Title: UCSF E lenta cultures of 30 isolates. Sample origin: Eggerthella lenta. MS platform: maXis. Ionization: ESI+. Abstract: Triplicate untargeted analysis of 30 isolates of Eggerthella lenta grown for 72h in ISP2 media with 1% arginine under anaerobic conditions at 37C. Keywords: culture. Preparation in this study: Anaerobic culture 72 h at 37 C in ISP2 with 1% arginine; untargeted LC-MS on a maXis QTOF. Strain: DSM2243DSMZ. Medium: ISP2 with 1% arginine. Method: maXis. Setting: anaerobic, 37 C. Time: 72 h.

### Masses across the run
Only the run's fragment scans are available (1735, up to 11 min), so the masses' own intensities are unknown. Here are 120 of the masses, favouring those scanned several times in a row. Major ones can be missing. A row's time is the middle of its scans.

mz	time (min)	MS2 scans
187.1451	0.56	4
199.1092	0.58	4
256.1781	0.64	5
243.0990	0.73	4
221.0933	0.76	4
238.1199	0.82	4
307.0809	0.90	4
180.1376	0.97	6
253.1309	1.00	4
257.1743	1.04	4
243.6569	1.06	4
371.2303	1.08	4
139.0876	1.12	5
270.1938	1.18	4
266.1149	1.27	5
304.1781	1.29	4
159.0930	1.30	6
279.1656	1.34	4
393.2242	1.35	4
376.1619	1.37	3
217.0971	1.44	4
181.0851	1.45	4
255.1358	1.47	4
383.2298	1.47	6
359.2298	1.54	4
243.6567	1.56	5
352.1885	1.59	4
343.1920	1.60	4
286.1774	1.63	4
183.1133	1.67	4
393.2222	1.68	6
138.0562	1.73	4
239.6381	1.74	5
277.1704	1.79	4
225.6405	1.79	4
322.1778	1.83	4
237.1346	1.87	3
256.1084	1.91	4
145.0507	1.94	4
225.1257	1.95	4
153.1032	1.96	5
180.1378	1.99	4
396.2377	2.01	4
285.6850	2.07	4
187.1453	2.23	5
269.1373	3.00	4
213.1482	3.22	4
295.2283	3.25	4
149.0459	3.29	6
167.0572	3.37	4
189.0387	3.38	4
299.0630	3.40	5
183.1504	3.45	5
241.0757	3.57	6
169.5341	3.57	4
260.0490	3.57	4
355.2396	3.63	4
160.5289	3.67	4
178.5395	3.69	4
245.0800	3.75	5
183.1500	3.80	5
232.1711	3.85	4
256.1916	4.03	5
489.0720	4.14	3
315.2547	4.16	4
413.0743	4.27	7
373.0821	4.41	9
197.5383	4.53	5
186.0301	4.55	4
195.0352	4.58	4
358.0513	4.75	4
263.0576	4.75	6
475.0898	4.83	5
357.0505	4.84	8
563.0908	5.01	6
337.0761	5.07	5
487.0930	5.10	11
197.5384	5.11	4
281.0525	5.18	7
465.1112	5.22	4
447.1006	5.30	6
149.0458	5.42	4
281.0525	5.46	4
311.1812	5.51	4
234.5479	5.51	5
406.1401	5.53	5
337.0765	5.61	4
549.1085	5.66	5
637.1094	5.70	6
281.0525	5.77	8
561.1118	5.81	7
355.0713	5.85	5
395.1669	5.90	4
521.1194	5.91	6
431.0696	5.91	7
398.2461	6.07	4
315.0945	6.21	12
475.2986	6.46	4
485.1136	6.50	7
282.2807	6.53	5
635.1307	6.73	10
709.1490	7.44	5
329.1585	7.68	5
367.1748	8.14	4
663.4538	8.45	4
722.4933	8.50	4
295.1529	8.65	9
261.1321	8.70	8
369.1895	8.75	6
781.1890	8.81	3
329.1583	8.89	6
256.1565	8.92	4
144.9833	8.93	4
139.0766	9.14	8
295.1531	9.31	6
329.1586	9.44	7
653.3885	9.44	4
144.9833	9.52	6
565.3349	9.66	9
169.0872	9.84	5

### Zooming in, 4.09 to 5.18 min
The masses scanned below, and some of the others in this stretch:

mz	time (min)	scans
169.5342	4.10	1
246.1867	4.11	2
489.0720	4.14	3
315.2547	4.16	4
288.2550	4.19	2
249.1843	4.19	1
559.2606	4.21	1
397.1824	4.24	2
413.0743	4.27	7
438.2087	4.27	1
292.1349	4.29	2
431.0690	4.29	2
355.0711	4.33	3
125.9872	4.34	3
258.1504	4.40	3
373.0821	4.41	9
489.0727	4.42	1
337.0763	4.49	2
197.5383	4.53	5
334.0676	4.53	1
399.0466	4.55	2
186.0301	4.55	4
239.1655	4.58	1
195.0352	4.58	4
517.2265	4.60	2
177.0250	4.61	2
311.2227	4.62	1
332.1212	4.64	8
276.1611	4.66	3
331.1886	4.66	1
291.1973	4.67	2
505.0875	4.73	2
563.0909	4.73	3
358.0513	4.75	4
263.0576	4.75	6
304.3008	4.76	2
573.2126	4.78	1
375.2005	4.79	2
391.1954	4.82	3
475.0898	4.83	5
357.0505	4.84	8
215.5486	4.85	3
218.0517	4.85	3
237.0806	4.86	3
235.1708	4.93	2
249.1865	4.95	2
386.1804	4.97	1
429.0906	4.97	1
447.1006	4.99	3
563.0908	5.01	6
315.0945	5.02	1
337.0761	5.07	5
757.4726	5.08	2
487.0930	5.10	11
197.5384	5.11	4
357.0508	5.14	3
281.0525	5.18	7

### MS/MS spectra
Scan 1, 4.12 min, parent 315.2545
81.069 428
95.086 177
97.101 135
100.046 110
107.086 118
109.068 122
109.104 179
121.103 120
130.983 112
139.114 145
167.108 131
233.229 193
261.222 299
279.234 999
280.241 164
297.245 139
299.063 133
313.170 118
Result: Composition C18H35O4+; not identified further. Confidence 0.98.
Annotated peaks: m/z 95.086 C7H11+ | m/z 97.101 C7H13+ | m/z 107.086 C8H11+ | m/z 167.108 C10H15O2+ | m/z 261.222 C18H29O+ (loss of 3 H2O) | m/z 279.234 C18H31O2+ (loss of 2 H2O) | m/z 297.245 C18H33O3+ (loss of H2O)

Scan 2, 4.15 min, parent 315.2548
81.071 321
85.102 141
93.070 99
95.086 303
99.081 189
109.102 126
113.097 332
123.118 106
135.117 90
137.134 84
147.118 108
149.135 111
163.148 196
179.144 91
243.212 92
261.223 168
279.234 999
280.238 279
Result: Likely formula C18H34O4 ([M+H]+, ion C18H35O4+). Confidence 0.89.
Annotated peaks: m/z 81.071 C6H9+ | m/z 85.102 C6H13+ | m/z 93.070 C7H9+ | m/z 95.086 C7H11+ | m/z 99.081 C6H11O+ | m/z 109.102 C8H13+ | m/z 113.097 C7H13O+ | m/z 123.118 C9H15+ | m/z 135.117 C10H15+ | m/z 137.134 C10H17+ | m/z 147.118 C11H15+ | m/z 163.148 C12H19+ | m/z 243.212 C18H27+ | m/z 261.223 C18H29O+ (loss of 3 H2O) | m/z 279.234 C18H31O2+ (loss of 2 H2O)

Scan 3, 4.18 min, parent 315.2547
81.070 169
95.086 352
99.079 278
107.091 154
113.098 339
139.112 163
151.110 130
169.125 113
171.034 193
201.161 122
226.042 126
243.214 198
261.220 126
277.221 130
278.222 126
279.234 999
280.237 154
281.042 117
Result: Ion formula probably C18H35O4+.

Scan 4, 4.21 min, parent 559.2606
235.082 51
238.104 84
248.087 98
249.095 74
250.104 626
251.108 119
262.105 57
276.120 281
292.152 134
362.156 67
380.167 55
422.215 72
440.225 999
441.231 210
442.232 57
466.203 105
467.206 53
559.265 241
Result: Likely formula C33H35FN2O5 ([M+H]+, ion C33H36FN2O5+). Confidence 0.98. Likely class: Pyrroles.
Annotated peaks: m/z 238.104 C16H13FN+ | m/z 248.087 C17H11FN+ | m/z 250.104 C17H13FN+ | m/z 276.120 C19H15FN+ | m/z 292.152 C20H19FN+ | m/z 467.206 C31H28FO3+ (loss of C2H8N2O2) | m/z 559.265 precursor

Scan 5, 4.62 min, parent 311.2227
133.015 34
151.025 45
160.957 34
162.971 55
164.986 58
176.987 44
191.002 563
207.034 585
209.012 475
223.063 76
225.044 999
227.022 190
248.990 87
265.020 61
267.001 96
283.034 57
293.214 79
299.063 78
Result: Reads as siloxane background ion. Confidence 0.95.

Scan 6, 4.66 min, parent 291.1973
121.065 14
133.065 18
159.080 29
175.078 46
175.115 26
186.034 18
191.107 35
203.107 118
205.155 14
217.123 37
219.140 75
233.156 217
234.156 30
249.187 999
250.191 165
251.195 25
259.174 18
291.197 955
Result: Composition C18H27O3+; not identified further. This scan alone may not settle the call. Confidence 0.97.
Candidates for C18H26O3 [M+H]+, with the chance of each: 9% Octinoxate, CCCCC(CC)COC(=O)C=Cc1ccc(OC)cc1 | 3% COc1cc(C)c(OC(C)=O)c2c1C(C)CCC2C(C)C | 88% something else
Annotated peaks: m/z 203.107 C13H15O2+ (loss of C5H12O) | m/z 249.187 C16H25O2+ (loss of C2H2O) | m/z 291.197 precursor

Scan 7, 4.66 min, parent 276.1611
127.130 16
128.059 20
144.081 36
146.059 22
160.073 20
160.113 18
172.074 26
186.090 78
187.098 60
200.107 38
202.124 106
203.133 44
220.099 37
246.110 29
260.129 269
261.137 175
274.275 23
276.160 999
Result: Composition C16H22NO3+; not identified further. This scan alone may not settle the call. Confidence 0.95.
Candidates for C16H21NO3 [M+H]+, with the chance of each: 18% Methylenedioxypyrovalerone, CCCC(C(=O)c1ccc2c(c1)OCO2)N1CCCC1 | 3% OC12CCCCC1C(c1ccc3c(c1)OCO3)NCC2 | 79% something else
Annotated peaks: m/z 144.081 C10H10N+ | m/z 160.113 C11H14N+ | m/z 200.107 C13H14NO+ (loss of C3H8O2) | m/z 202.124 C13H16NO+ (loss of C3H6O2) | m/z 260.129 C15H18NO3+ (loss of CH4) | m/z 261.137 C15H19NO3+• | m/z 276.160 precursor

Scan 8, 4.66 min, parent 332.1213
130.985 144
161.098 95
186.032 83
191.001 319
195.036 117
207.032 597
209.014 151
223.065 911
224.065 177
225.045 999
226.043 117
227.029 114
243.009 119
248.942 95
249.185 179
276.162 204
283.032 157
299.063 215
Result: Reads as siloxane background ion. Confidence 0.95.

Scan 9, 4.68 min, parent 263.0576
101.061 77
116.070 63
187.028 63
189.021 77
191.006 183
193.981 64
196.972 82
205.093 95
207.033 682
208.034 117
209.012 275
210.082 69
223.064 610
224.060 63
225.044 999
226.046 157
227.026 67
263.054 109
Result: Reads as siloxane background ion. Confidence 0.95.

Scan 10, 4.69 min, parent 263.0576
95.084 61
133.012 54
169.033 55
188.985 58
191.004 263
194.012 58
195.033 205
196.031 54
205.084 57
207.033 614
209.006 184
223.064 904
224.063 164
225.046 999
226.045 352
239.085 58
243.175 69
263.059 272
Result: Reads as siloxane background ion. Confidence 0.95.

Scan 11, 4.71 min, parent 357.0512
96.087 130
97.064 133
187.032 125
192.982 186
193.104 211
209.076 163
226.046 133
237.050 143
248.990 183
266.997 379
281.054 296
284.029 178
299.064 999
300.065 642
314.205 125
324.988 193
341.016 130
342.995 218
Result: No annotation.

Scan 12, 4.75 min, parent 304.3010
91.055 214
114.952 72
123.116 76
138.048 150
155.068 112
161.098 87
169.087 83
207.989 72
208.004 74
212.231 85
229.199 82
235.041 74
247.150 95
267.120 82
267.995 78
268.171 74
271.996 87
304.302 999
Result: Ion formula probably C21H38N+.

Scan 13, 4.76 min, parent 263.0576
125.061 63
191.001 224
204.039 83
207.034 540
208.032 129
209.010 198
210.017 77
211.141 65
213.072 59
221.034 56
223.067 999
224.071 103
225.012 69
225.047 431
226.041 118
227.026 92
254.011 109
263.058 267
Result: Reads as siloxane background ion. Confidence 0.95.

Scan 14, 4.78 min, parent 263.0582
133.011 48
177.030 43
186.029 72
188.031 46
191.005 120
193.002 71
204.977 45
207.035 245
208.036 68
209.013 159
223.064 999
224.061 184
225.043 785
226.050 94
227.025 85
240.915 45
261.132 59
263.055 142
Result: Reads as siloxane background ion. Confidence 0.95.

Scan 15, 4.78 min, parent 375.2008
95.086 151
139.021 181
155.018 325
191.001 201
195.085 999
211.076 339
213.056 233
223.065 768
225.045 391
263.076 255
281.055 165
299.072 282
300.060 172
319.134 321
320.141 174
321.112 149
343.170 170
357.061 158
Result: Ion formula probably C22H31O3S+. Some main peaks are unassigned, so the spectrum may be mixed.

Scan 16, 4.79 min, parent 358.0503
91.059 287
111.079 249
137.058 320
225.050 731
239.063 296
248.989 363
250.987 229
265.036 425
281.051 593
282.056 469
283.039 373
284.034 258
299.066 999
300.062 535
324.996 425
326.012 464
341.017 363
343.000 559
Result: Ion formula probably C16H12N3O5S+.

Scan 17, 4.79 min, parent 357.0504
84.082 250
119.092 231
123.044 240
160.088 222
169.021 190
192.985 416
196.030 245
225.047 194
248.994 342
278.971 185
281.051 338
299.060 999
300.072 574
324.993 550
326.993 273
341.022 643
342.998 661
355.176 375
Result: By mass alone: 84.082 C5H10N+. Commonly read as 84.082 (lysine or pipecolate immonium), though other structures fit.

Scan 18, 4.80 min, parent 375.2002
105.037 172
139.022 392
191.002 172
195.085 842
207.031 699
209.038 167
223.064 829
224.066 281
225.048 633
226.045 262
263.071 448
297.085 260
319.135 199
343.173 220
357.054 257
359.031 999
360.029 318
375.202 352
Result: Ion formula probably C22H31O3S+. The call may need more than this one scan. Some main peaks are unassigned, so the spectrum may be mixed.

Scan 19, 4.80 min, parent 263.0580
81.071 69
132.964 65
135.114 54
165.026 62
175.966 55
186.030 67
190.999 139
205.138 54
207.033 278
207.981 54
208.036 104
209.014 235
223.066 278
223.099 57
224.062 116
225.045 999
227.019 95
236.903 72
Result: Reads as siloxane background ion. Confidence 0.95.

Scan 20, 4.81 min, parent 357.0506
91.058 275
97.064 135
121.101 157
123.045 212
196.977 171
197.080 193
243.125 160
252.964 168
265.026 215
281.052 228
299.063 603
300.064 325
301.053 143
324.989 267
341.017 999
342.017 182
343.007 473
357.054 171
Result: By mass alone: 123.045 C7H7O2+, 121.101 C9H13+.

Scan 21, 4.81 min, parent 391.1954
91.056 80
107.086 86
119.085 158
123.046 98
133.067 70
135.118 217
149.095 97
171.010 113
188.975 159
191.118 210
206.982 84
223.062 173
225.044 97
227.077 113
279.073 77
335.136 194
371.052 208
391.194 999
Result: By mass alone: 135.118 C10H15+, 119.085 C9H11+, 107.086 C8H11+.

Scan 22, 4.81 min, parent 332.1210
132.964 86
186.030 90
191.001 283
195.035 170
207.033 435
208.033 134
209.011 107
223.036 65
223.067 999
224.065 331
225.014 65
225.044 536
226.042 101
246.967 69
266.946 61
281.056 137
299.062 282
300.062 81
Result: Reads as siloxane background ion. Confidence 0.95.

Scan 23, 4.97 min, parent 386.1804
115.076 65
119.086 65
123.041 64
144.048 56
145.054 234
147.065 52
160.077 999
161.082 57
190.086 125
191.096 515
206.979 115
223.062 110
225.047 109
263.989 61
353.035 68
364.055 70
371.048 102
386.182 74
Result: By mass alone: 119.086 C9H11+, 115.076 C6H11O2+.

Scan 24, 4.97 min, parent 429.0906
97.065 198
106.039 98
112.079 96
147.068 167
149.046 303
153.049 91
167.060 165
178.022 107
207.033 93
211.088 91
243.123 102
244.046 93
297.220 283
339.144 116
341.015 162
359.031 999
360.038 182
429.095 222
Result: Unknown.

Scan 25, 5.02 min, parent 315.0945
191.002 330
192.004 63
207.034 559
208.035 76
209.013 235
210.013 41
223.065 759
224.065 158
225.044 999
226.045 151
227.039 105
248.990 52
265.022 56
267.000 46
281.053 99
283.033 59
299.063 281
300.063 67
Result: Reads as siloxane background ion. Confidence 0.95.

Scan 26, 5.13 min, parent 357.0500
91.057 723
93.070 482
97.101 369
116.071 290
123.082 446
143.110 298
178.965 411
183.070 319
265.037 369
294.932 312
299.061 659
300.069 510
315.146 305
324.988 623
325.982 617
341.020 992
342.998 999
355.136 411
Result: By mass alone: 123.082 C8H11O+, 116.071 C5H10NO2+, 97.101 C7H13+, 93.070 C7H9+.

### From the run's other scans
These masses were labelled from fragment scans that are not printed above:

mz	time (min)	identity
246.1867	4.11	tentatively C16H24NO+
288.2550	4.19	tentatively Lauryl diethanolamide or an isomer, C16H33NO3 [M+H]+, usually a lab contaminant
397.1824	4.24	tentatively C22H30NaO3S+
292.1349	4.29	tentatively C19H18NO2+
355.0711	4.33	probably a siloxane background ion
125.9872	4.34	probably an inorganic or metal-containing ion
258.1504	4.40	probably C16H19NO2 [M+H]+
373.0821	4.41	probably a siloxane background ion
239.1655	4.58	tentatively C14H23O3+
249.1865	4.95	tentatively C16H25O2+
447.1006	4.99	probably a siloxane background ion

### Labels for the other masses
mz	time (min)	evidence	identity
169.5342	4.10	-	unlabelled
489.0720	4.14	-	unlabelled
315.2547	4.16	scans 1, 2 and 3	probably C18H34O4 [M+H]+
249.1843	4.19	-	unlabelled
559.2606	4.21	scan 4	probably C33H35FN2O5 [M+H]+
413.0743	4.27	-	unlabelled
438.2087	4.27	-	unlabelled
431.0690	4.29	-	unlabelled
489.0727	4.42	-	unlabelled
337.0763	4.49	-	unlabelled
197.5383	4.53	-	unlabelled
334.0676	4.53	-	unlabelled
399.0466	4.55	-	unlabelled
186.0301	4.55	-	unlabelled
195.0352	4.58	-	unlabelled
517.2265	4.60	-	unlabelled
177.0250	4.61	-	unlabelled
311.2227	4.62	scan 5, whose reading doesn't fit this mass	unlabelled
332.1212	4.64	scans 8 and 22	probably a siloxane background ion
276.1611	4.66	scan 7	probably C16H22NO3+
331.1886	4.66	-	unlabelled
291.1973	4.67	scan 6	probably C18H27O3+
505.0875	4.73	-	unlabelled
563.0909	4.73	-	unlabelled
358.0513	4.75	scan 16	tentatively C16H12N3O5S+
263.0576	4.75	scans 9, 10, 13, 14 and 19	probably a siloxane background ion
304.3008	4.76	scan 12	tentatively C21H38N+
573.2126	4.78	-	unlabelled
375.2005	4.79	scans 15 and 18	tentatively C22H31O3S+ (the spectrum may be mixed)
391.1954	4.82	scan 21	unlabelled
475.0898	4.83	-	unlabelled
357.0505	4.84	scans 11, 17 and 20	unlabelled
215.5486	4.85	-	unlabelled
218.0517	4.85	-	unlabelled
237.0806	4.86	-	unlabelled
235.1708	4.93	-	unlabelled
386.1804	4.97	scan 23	unlabelled
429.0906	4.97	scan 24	unlabelled
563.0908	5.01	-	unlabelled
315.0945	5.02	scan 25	probably a siloxane background ion
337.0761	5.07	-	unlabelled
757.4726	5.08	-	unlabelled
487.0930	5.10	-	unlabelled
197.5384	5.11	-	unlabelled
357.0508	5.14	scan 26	unlabelled
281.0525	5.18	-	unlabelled